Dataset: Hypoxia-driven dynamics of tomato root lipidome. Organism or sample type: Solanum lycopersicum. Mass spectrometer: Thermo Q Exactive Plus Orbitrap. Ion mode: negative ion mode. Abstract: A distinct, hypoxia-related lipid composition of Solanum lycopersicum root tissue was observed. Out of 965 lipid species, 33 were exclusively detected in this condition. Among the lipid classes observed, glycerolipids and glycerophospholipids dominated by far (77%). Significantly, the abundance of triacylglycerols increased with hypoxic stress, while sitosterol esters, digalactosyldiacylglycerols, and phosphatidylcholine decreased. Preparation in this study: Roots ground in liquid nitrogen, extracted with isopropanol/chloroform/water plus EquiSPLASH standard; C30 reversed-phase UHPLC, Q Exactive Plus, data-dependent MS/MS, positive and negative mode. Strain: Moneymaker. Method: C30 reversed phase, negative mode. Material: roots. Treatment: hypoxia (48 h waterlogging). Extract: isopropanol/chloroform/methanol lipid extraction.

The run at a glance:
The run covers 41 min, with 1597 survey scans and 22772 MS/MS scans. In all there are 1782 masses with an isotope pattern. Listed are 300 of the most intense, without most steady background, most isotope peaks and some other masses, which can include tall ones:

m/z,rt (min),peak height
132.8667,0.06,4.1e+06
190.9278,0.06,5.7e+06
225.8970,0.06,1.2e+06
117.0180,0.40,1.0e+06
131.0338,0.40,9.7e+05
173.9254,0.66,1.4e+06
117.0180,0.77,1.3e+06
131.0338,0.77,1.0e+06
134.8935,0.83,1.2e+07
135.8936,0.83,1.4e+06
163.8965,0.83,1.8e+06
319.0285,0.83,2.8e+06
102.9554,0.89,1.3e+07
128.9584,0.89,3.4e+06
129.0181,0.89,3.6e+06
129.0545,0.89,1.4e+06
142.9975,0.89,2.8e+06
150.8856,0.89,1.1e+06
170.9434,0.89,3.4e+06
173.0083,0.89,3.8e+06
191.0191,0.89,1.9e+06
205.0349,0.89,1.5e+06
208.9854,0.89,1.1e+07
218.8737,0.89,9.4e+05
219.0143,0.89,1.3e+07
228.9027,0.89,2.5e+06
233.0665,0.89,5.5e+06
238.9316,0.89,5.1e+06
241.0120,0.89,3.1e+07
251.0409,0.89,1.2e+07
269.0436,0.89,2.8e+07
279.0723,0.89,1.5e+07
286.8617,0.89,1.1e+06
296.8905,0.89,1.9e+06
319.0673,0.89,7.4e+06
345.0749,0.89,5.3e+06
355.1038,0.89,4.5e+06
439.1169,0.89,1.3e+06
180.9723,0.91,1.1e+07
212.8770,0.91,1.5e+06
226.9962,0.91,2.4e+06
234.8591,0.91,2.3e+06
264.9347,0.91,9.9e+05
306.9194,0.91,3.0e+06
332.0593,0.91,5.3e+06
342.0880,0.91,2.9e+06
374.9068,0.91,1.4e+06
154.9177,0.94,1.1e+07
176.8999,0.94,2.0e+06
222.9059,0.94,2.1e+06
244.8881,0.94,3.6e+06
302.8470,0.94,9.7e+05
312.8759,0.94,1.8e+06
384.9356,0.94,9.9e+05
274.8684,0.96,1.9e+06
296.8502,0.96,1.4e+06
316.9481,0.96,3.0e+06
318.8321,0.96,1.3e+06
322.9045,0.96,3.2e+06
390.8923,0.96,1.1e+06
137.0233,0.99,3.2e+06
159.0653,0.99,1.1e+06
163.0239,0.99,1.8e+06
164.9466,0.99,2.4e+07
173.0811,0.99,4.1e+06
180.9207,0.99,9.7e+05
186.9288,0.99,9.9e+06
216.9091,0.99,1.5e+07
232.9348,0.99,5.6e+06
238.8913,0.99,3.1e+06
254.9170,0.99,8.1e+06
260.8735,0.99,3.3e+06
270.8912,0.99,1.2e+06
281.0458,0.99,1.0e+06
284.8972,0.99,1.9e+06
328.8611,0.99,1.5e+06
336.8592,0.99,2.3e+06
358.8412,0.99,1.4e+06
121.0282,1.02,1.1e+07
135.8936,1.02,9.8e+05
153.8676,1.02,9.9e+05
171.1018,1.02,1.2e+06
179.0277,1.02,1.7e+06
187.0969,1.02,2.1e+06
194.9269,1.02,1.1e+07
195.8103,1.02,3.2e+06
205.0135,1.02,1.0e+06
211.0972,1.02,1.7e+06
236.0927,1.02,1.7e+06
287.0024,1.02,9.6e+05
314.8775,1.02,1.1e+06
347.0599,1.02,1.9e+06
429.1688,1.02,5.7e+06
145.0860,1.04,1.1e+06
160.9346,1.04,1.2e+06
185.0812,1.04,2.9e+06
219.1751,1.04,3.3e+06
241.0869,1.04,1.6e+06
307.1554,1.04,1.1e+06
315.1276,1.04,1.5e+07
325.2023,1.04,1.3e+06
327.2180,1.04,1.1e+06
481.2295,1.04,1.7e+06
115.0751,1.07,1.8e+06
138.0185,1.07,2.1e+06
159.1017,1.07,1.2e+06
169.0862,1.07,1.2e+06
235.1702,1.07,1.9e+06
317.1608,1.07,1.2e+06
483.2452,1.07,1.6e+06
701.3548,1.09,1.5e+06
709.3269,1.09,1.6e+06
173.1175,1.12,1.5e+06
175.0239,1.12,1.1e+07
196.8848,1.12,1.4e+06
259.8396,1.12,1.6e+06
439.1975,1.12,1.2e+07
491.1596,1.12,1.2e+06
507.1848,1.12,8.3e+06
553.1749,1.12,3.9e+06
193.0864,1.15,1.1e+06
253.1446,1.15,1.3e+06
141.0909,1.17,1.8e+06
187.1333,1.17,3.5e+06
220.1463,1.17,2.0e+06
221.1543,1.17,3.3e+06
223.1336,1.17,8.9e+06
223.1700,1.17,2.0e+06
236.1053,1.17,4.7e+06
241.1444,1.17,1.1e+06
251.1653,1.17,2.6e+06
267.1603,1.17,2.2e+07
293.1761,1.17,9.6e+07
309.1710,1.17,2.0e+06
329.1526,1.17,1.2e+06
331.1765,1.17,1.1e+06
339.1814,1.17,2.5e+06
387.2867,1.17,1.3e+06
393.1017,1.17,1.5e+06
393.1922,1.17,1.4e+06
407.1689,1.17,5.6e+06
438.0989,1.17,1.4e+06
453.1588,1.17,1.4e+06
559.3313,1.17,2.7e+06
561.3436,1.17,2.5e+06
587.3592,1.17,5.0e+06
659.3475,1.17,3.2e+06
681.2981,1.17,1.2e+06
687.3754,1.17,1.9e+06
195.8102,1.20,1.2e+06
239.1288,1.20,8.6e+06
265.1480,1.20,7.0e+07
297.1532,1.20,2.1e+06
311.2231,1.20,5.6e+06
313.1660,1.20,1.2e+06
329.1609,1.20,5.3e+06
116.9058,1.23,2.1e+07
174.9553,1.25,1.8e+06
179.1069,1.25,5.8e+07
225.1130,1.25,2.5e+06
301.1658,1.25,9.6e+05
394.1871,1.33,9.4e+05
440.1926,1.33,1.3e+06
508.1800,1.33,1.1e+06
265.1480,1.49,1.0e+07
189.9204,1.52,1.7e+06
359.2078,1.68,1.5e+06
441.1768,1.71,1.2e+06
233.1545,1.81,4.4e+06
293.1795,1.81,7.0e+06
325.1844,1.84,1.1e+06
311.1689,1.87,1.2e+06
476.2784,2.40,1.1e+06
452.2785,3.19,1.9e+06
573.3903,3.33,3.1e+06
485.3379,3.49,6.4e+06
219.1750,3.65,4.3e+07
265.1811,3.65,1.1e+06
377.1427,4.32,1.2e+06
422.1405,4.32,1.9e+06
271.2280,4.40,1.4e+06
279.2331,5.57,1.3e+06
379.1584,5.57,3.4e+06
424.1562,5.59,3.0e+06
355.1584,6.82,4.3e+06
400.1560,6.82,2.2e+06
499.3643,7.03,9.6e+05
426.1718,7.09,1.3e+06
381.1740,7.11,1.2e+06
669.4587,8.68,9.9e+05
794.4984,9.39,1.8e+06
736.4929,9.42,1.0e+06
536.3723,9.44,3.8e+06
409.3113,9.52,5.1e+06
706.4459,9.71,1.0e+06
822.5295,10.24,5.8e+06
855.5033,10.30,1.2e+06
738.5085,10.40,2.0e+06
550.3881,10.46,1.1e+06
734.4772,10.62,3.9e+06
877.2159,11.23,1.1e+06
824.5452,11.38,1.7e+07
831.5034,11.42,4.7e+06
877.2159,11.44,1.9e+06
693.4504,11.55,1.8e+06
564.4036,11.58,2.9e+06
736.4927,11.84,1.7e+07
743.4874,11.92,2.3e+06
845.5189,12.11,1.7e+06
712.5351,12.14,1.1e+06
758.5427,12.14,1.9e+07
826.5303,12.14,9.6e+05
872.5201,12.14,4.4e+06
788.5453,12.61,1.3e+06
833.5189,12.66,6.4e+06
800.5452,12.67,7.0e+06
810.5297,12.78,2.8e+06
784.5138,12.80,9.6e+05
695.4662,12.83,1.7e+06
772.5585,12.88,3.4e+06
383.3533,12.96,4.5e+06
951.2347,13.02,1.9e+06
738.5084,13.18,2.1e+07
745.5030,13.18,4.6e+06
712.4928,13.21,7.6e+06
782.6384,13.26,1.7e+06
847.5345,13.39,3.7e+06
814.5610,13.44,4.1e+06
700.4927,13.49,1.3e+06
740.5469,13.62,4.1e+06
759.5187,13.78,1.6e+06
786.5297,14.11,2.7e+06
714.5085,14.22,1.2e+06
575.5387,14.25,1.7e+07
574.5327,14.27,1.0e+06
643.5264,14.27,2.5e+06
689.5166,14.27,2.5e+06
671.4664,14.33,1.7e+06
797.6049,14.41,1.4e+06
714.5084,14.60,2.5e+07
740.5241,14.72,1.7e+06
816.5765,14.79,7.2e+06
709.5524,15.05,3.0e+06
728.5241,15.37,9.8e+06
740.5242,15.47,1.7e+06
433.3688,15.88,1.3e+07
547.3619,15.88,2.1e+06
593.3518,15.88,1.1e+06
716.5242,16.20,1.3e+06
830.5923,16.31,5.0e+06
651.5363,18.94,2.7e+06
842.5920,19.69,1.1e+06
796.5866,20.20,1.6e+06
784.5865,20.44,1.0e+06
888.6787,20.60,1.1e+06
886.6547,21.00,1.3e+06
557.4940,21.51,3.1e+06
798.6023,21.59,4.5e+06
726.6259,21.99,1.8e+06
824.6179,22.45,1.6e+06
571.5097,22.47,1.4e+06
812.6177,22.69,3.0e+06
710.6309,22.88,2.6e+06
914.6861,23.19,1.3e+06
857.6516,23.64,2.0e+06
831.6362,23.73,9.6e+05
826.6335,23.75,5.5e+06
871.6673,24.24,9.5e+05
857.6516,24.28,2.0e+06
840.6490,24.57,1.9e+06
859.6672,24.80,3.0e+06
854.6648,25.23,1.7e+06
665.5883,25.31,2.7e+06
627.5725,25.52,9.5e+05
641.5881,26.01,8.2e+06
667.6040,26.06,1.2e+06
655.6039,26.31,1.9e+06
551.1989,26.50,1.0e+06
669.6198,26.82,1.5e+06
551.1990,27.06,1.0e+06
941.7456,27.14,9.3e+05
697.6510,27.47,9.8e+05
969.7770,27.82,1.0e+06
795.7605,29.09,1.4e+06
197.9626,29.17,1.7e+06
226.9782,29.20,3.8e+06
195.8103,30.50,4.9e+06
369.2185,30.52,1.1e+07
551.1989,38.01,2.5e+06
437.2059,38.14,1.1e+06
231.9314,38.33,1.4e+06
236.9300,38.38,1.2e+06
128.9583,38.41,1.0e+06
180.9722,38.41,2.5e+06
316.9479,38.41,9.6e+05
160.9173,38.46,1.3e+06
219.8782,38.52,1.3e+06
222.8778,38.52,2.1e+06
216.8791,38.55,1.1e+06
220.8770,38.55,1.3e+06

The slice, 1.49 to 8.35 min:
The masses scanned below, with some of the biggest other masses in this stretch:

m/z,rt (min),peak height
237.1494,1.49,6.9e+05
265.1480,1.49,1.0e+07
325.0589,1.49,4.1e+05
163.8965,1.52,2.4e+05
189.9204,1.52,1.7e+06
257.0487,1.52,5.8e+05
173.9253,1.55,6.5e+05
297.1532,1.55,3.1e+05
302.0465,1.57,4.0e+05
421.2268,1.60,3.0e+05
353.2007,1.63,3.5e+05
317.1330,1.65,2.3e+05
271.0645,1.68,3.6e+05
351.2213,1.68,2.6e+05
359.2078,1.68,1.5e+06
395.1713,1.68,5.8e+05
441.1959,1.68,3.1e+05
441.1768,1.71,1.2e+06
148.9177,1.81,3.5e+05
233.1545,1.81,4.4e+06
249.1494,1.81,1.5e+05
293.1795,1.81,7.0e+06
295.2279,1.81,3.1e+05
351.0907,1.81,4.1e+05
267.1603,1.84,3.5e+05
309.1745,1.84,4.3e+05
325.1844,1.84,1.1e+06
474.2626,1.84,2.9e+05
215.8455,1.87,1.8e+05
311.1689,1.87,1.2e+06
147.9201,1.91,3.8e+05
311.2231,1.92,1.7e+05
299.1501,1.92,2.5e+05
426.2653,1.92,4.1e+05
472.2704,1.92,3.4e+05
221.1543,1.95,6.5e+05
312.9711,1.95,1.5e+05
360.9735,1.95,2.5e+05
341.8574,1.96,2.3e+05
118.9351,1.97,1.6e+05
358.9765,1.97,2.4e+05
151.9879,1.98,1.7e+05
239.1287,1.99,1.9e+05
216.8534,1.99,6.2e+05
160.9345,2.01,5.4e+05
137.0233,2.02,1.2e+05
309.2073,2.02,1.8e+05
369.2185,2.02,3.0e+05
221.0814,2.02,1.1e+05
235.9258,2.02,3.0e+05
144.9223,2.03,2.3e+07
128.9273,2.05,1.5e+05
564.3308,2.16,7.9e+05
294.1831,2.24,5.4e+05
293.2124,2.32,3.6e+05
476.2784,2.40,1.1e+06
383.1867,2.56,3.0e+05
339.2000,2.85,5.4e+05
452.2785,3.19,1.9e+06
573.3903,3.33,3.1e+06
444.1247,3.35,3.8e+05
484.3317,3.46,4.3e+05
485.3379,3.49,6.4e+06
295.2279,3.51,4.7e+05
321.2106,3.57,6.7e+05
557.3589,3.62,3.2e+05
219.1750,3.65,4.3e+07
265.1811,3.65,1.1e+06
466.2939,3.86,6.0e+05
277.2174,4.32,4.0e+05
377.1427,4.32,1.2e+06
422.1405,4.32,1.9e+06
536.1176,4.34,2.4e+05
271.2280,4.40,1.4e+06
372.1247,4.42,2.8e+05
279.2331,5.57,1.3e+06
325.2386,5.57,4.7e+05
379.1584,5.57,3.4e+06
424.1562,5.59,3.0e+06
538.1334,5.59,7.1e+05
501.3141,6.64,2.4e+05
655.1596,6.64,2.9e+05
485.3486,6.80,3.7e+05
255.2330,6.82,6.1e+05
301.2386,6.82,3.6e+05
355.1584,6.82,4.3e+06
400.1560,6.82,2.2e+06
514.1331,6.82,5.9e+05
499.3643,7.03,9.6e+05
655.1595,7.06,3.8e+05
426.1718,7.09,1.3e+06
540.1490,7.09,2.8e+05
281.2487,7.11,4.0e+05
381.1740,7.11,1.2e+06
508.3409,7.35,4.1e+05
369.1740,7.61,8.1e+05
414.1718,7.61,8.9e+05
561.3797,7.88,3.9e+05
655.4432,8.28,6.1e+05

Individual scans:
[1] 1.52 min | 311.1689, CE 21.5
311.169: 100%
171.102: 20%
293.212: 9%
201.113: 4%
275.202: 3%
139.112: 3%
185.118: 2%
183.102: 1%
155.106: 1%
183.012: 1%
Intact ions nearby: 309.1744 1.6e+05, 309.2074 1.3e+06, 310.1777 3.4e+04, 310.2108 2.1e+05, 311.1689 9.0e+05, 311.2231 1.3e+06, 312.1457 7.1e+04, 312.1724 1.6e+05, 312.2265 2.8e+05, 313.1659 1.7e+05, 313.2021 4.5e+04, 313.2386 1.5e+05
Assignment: C17H27O3S-; most likely C17H28O3S as [M-H]-. No structure assigned. A better scan would help confirm this. The spectrum may be mixed.

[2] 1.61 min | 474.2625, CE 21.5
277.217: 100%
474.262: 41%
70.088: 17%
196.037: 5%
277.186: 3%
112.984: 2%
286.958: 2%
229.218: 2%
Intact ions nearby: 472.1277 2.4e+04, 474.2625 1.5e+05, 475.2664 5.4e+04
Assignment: Lipid: LPE 18:3 (C23H42NO7P, [M-H]-).

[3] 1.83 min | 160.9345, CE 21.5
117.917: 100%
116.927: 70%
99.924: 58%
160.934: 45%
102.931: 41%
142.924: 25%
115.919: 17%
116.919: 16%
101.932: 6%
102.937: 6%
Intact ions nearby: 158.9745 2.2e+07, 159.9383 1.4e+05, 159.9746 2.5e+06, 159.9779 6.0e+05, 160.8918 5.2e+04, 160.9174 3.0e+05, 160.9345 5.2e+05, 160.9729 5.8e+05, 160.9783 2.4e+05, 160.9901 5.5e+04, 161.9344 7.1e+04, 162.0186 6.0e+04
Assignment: Reads as inorganic or metal-containing ion. The spectrum may be mixed.

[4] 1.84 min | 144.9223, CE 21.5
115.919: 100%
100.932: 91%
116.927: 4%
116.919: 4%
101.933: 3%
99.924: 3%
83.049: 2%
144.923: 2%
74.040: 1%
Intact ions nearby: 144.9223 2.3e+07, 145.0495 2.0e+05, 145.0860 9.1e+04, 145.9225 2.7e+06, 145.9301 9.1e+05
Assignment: Reads as inorganic or metal-containing ion.

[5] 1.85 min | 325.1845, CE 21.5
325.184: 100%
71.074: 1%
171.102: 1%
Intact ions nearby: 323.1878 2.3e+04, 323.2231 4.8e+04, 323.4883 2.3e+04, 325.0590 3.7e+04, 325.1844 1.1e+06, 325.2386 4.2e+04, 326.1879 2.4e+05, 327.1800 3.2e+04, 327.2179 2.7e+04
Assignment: Composition C18H29O3S-; not identified further. A better scan would help confirm this.

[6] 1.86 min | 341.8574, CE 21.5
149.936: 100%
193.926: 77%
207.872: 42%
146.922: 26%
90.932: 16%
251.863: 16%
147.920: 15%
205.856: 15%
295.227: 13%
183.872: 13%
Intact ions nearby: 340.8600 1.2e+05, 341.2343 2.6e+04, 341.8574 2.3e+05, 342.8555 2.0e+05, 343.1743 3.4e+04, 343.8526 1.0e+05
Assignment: Reads as inorganic or metal-containing ion.

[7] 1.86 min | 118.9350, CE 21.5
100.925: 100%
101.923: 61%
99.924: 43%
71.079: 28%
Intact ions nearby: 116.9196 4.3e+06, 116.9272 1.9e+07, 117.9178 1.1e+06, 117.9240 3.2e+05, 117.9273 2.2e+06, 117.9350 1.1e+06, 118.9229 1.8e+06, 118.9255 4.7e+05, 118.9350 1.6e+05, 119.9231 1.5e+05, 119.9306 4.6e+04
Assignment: Reads as inorganic or metal-containing ion. A better scan would help confirm this. The spectrum may be mixed.

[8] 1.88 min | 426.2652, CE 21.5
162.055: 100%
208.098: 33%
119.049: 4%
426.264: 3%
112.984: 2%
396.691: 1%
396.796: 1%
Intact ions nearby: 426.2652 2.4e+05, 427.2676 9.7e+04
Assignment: C26H36NO4-; most likely C26H37NO4 as [M-H]-. No structure assigned.

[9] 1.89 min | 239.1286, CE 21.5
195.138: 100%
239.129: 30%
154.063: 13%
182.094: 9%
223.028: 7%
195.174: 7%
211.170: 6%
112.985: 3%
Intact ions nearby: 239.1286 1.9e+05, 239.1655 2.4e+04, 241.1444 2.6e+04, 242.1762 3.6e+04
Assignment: Losses from the precursor: CO2 to 195.138. Tentative composition C13H19O4-. A better scan would help confirm this.

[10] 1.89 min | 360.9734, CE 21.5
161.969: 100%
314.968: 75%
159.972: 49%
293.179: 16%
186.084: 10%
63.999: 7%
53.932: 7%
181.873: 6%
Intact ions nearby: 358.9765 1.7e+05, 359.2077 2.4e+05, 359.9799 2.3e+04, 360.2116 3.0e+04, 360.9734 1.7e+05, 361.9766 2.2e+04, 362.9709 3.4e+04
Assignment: Reads as inorganic or metal-containing ion.

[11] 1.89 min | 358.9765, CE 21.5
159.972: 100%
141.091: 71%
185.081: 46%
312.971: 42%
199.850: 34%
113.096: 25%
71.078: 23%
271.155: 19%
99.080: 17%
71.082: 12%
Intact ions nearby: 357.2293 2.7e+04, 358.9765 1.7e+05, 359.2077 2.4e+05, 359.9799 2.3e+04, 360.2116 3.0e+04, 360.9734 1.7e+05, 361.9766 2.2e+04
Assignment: Losses from the precursor: CH2O2 to 312.971. Tentative composition C14H10Cl3N2O3-. The spectrum may be mixed.

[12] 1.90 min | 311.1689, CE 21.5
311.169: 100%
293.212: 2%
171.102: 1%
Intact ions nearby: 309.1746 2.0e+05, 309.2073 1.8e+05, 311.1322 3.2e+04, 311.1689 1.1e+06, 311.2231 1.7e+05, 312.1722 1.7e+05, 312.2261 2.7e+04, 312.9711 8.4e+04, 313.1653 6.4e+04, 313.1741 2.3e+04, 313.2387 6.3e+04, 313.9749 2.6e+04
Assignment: Tentative composition C17H27O3S-. A better scan would help confirm this.

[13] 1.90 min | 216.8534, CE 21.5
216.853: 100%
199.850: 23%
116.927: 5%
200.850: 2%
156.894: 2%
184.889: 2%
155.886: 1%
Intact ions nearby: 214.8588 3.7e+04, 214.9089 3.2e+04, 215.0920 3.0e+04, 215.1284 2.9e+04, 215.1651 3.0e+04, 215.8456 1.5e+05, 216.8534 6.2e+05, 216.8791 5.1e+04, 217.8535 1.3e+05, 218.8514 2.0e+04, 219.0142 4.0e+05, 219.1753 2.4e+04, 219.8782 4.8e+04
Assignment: Reads as inorganic or metal-containing ion.

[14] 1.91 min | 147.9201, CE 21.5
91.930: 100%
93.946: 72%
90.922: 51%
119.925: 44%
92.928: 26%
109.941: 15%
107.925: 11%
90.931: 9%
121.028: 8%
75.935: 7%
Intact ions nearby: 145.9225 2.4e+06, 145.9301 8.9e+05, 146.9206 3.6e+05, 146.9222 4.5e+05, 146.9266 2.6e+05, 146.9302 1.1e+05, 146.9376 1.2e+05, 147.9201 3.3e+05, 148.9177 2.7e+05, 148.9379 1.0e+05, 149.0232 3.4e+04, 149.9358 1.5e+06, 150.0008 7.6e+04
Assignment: Reads as inorganic or metal-containing ion.

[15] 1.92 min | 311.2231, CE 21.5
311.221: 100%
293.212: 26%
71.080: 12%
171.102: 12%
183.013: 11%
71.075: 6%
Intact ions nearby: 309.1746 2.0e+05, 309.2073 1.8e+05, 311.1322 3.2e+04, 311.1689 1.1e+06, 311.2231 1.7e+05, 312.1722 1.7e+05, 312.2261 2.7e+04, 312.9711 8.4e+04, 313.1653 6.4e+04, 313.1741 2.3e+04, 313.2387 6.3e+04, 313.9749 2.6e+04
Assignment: Fragment formulas: 293.212 C18H29O3-, 171.102 C9H15O3-. C18H31O4-; most likely C18H32O4 as [M-H]-. No structure assigned. Class: Fatty Acyls.

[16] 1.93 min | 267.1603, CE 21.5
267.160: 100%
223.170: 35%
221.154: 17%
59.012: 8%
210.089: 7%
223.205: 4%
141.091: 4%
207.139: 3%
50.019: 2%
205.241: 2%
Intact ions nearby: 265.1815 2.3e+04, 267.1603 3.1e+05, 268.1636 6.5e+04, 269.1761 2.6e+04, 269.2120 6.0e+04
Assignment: Fragments: 223.170 C14H23O2-, 221.154 C14H21O2-, 207.139 C13H19O2-. Composition C15H23O4-; not identified further.

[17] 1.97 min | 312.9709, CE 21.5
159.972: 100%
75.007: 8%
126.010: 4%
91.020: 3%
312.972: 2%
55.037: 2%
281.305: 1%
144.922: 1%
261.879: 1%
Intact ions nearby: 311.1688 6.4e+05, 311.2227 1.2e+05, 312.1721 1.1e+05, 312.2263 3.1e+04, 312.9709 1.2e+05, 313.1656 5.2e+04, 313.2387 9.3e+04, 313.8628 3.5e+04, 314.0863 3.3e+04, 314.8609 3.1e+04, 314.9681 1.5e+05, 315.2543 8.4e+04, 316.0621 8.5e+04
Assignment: Tentatively Triclocarban, O=C(Nc1ccc(Cl)cc1)Nc1ccc(Cl)c(Cl)c1 (C13H9Cl3N2O, [M-H]-). Class: Benzene and substituted derivatives. This ion alone may not settle the call. The spectrum may be mixed.

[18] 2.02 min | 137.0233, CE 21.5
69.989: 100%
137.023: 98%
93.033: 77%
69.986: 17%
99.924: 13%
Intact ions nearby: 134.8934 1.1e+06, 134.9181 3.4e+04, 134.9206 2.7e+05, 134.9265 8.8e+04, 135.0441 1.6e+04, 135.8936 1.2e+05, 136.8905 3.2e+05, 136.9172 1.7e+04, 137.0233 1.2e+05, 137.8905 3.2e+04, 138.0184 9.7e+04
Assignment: Reads as inorganic or metal-containing ion. A better scan would help confirm this. The spectrum may be mixed.

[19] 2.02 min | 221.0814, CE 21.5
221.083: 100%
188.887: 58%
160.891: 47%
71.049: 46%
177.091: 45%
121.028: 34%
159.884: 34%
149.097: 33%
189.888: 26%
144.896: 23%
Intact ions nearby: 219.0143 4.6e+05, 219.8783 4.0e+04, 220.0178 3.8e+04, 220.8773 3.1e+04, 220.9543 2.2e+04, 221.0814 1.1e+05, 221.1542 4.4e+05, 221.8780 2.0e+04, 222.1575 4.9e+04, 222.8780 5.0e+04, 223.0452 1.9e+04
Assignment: Losses from the precursor: CO2 to 177.091. Fragment formulas: 177.091 C11H13O2-, 149.097 C10H13O-. Tentatively Monobutyl phthalate, CCCCOC(=O)c1ccccc1C(=O)O (C12H14O4, [M-H]-). The spectrum may be mixed.

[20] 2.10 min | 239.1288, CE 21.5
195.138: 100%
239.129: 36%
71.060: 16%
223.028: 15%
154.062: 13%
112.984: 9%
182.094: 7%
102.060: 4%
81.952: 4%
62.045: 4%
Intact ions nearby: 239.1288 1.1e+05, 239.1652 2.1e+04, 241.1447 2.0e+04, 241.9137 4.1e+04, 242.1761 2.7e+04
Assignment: Losses from the precursor: CO2 to 195.138. C13H19O4-; most likely C13H20O4 as [M-H]-. No structure assigned. A better scan would help confirm this.
Ranked candidates for C13H20O4 [M-H]-:
CC(C)CC(=O)C1=C(O)C(CC(C)C)OC1=O (0.06)
CC(C)(C)C(=O)C1(O)OC(=O)C=C1C(C)(C)C (in silico) (0.06)
other (0.88)

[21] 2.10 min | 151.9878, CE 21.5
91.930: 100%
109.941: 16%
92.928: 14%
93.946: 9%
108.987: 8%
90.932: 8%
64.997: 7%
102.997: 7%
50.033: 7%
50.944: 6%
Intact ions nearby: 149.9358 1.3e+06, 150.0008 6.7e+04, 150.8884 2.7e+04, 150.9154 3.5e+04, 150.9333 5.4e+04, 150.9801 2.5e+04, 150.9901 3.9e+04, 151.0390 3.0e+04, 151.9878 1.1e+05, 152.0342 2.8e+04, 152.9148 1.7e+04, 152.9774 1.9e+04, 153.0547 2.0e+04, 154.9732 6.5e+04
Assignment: Reads as inorganic or metal-containing ion.

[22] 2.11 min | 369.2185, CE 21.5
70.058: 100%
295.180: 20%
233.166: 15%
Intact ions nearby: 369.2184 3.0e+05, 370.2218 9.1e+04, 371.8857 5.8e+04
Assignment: Tentative composition C22H29N2O3-. A better scan would help confirm this.

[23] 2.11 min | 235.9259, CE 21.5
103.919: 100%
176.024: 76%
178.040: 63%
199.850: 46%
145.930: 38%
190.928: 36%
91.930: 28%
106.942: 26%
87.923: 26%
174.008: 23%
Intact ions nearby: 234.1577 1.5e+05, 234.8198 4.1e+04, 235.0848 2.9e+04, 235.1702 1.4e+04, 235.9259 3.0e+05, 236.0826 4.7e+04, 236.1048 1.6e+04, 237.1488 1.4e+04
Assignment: Reads as inorganic or metal-containing ion.

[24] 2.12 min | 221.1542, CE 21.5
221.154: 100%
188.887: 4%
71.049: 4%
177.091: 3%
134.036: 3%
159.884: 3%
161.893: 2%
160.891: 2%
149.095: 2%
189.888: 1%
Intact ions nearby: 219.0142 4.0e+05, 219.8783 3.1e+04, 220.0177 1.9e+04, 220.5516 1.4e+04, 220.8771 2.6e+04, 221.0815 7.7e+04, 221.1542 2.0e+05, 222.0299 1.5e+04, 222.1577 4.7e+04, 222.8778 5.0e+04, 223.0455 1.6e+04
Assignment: Reads as inorganic or metal-containing ion. A better scan would help confirm this.

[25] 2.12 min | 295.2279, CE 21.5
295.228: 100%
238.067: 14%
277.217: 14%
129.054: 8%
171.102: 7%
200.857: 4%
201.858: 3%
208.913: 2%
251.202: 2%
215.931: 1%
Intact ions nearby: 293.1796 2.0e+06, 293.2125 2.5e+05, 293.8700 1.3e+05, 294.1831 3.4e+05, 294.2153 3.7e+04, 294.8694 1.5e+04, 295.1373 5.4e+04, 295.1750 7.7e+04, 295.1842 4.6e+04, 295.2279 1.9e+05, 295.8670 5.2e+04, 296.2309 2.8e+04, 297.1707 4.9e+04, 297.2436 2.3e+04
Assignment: Losses from the precursor: H2O to 277.217. Composition C18H31O3-; not identified further. The spectrum may be mixed.

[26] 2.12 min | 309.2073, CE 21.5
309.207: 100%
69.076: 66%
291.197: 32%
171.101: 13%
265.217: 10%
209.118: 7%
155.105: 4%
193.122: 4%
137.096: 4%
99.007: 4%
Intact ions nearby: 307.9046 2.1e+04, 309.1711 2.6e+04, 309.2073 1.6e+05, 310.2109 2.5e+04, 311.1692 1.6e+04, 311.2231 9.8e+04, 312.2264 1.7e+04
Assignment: Losses from the precursor: H2O to 291.197, CO2 to 265.217. C18H29O4-; most likely C18H30O4 as [M-H]-. No structure assigned.

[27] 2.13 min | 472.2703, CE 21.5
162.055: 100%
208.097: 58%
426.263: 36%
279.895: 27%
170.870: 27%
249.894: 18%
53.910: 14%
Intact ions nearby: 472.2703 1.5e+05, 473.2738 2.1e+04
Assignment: This mass peaks at the same time as that of scan 8, and the two masses fit one molecule, C26H37NO4, as [M-H]- there and [M+HCOO]- here. So this ion is probably C27H38NO6-.

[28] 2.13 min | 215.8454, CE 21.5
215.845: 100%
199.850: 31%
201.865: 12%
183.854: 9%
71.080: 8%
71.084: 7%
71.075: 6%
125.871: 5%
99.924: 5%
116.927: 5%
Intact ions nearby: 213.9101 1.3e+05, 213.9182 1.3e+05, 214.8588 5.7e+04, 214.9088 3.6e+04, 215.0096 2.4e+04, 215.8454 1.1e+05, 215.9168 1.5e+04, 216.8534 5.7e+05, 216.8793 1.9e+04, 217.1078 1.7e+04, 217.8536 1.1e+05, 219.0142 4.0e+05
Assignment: Reads as inorganic or metal-containing ion.

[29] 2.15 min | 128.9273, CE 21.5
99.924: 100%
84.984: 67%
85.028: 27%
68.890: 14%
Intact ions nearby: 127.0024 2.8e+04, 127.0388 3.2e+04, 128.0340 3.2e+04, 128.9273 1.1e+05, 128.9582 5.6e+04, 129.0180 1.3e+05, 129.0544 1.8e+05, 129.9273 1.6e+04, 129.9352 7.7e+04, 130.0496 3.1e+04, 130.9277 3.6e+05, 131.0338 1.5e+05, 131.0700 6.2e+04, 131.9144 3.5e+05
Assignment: Reads as inorganic or metal-containing ion. A better scan would help confirm this. The spectrum may be mixed.

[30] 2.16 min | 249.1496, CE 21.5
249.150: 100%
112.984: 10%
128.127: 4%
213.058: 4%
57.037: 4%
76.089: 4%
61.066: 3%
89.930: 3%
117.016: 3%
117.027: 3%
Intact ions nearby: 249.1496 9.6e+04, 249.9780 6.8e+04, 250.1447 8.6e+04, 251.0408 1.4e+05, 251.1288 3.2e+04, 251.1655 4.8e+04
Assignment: Tentative composition C15H21O3-. This ion alone may not settle the call.

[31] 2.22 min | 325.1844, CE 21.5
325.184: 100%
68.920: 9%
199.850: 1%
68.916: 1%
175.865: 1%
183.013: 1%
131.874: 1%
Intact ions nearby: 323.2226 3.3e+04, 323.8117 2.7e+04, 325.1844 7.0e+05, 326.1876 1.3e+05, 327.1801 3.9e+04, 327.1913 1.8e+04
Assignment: Composition C18H29O3S-; not identified further. A better scan would help confirm this.

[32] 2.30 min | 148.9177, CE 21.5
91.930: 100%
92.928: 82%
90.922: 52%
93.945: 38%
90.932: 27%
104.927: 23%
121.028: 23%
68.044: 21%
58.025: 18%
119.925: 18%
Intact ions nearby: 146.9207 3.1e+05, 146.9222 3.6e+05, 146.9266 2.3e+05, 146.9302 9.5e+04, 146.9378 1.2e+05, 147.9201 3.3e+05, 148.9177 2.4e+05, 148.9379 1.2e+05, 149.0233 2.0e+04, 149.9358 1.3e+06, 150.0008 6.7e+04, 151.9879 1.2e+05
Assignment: Reads as inorganic or metal-containing ion.

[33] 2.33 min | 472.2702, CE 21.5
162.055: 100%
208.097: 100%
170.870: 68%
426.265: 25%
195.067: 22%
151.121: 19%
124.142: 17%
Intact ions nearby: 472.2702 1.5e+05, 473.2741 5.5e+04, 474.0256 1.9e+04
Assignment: This mass peaks at the same time as that of scan 8, and the two masses fit one molecule, C26H37NO4, as [M-H]- there and [M+HCOO]- here. The ion is then C27H38NO6-.

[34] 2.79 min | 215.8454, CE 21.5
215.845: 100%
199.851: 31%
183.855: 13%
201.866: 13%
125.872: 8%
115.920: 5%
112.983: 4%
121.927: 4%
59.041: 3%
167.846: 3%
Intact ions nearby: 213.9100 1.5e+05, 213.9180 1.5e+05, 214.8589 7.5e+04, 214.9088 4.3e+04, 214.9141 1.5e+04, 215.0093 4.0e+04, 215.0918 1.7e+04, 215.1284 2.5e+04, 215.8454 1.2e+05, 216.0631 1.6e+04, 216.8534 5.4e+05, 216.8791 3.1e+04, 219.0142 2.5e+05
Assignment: Reads as inorganic or metal-containing ion.

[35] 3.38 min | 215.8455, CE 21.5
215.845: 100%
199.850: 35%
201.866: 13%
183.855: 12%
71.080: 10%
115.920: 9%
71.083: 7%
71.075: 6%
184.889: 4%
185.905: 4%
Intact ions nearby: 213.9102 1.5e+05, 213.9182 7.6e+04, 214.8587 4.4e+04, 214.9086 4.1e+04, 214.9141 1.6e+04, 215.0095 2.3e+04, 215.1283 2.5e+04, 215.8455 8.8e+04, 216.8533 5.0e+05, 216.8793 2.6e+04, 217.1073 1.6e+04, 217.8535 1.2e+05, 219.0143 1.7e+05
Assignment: Reads as inorganic or metal-containing ion.

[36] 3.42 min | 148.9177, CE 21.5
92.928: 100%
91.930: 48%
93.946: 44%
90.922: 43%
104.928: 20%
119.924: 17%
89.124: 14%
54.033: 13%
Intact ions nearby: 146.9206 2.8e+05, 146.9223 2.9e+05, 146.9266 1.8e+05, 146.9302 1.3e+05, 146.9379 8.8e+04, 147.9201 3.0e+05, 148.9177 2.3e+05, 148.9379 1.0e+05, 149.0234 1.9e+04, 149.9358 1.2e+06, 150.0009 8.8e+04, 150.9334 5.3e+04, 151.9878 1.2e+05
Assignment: Reads as inorganic or metal-containing ion.

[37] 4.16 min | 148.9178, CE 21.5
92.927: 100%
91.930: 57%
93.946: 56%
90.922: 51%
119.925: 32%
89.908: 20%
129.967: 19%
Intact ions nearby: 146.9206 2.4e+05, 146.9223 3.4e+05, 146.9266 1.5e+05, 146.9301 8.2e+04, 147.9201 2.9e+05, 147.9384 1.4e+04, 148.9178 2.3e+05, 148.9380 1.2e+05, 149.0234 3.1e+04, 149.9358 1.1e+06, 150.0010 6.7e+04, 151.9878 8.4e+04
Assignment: Reads as inorganic or metal-containing ion.

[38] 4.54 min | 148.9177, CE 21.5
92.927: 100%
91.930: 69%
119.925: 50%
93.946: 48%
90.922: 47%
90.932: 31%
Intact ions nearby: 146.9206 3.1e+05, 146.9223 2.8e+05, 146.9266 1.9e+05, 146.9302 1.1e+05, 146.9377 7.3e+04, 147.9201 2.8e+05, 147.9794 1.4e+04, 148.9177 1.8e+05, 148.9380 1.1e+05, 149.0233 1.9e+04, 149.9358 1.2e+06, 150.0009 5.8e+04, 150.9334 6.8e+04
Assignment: Reads as inorganic or metal-containing ion.

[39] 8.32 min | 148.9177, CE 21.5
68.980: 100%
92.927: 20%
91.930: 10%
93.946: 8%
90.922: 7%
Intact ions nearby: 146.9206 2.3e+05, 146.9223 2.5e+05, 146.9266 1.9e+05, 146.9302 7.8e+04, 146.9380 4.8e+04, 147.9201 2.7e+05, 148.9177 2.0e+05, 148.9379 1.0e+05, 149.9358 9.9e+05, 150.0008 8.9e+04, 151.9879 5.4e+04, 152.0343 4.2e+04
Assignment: Reads as inorganic or metal-containing ion.

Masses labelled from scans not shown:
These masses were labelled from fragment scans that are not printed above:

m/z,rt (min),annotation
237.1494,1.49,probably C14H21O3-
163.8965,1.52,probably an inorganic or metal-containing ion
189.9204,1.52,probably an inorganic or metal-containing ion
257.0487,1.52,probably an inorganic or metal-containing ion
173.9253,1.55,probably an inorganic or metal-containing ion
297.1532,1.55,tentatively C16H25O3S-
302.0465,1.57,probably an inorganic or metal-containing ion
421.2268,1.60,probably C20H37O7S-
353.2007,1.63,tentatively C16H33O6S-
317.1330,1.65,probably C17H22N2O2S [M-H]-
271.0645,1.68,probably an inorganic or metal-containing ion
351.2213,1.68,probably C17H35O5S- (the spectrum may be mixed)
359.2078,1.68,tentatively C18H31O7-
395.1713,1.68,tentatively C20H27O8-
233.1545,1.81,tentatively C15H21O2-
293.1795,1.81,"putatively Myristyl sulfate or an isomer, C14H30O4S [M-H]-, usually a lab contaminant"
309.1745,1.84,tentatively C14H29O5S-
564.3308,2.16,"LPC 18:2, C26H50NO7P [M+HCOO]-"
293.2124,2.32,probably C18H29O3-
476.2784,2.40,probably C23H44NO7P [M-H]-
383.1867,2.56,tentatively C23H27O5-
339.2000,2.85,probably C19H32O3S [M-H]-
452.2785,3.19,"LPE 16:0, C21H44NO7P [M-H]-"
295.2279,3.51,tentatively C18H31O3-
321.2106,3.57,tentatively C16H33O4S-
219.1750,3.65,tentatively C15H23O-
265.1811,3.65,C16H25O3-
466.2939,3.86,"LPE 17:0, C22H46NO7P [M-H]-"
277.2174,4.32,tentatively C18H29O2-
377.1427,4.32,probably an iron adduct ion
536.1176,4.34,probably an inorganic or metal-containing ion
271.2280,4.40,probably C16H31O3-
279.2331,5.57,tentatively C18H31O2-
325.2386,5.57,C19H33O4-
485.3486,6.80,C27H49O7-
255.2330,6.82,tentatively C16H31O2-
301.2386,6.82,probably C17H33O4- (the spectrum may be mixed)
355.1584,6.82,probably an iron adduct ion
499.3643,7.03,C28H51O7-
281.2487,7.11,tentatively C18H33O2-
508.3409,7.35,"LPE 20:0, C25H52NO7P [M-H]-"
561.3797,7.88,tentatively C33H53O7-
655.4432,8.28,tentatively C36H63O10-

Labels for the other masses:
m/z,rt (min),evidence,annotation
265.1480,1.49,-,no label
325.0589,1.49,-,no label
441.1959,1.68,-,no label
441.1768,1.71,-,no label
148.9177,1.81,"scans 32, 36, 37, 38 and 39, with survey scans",probably an isotope peak of 146.9206
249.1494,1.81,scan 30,tentatively C15H21O3-
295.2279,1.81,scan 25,probably C18H31O3- (the spectrum may be mixed)
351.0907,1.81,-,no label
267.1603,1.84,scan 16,C15H23O4-
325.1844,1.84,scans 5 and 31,probably C18H29O3S-
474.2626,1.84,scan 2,"LPE 18:3, C23H42NO7P [M-H]-"
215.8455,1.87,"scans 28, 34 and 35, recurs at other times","probably an inorganic or metal-containing ion (perhaps background, or a peak's tail)"
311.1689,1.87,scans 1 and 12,probably C17H28O3S [M-H]- (the spectrum may be mixed)
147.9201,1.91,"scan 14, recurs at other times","probably an inorganic or metal-containing ion (perhaps background, or a peak's tail)"
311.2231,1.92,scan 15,probably C18H32O4 [M-H]-
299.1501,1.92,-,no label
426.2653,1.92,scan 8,probably C26H37NO4 [M-H]-
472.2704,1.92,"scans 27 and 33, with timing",probably [M+HCOO]- of the molecule that gives 426.2653 (C26H37NO4)
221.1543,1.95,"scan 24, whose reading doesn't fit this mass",no label
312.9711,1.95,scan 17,"tentatively Triclocarban, C13H9Cl3N2O [M-H]- (the spectrum may be mixed), usually a lab contaminant"
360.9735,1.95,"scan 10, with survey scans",probably an isotope peak of 358.9765
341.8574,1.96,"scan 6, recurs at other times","probably an inorganic or metal-containing ion (perhaps background, or a peak's tail)"
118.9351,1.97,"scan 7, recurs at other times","probably an inorganic or metal-containing ion (perhaps background, or a peak's tail)"
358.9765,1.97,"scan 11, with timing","probably [M+HCOO]- of the molecule that gives 312.9711 (tentatively Triclocarban), usually a lab contaminant"
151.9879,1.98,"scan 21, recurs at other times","probably an inorganic or metal-containing ion (perhaps background, or a peak's tail)"
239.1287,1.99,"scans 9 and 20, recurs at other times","probably C13H20O4 [M-H]- (perhaps background, or a peak's tail)"
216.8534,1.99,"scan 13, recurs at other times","probably an inorganic or metal-containing ion (perhaps background, or a peak's tail)"
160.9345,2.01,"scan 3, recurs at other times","probably an inorganic or metal-containing ion (perhaps background, or a peak's tail)"
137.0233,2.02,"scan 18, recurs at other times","probably an inorganic or metal-containing ion (perhaps background, or a peak's tail)"
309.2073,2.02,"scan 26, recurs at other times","probably C18H30O4 [M-H]- (perhaps background, or a peak's tail)"
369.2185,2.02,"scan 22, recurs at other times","tentatively C22H29N2O3- (perhaps background, or a peak's tail)"
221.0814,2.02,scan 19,"tentatively Monobutyl phthalate, C12H14O4 [M-H]- (the spectrum may be mixed), usually a lab contaminant"
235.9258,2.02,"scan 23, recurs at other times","probably an inorganic or metal-containing ion (perhaps background, or a peak's tail)"
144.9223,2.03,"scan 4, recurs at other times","probably an inorganic or metal-containing ion (perhaps background, or a peak's tail)"
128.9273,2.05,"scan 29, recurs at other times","probably an inorganic or metal-containing ion (perhaps background, or a peak's tail)"
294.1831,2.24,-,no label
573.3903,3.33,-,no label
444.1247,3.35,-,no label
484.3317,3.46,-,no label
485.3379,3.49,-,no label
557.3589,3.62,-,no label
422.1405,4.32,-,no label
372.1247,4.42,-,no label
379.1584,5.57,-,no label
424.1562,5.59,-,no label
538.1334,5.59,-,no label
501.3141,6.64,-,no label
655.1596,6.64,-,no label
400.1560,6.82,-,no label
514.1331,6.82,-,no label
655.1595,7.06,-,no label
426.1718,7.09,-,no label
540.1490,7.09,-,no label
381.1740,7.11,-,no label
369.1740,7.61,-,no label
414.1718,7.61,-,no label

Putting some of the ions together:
- At 1.92 min, 2 masses probably come from one molecule, C26H37NO4: 426.2653 [M-H]- and 472.2704 [M+HCOO]-.
- At 1.95 min, 2 masses probably come from one molecule, tentatively Triclocarban (C13H9Cl3N2O), usually a lab contaminant: 312.9711 [M-H]- and 358.9765 [M+HCOO]-.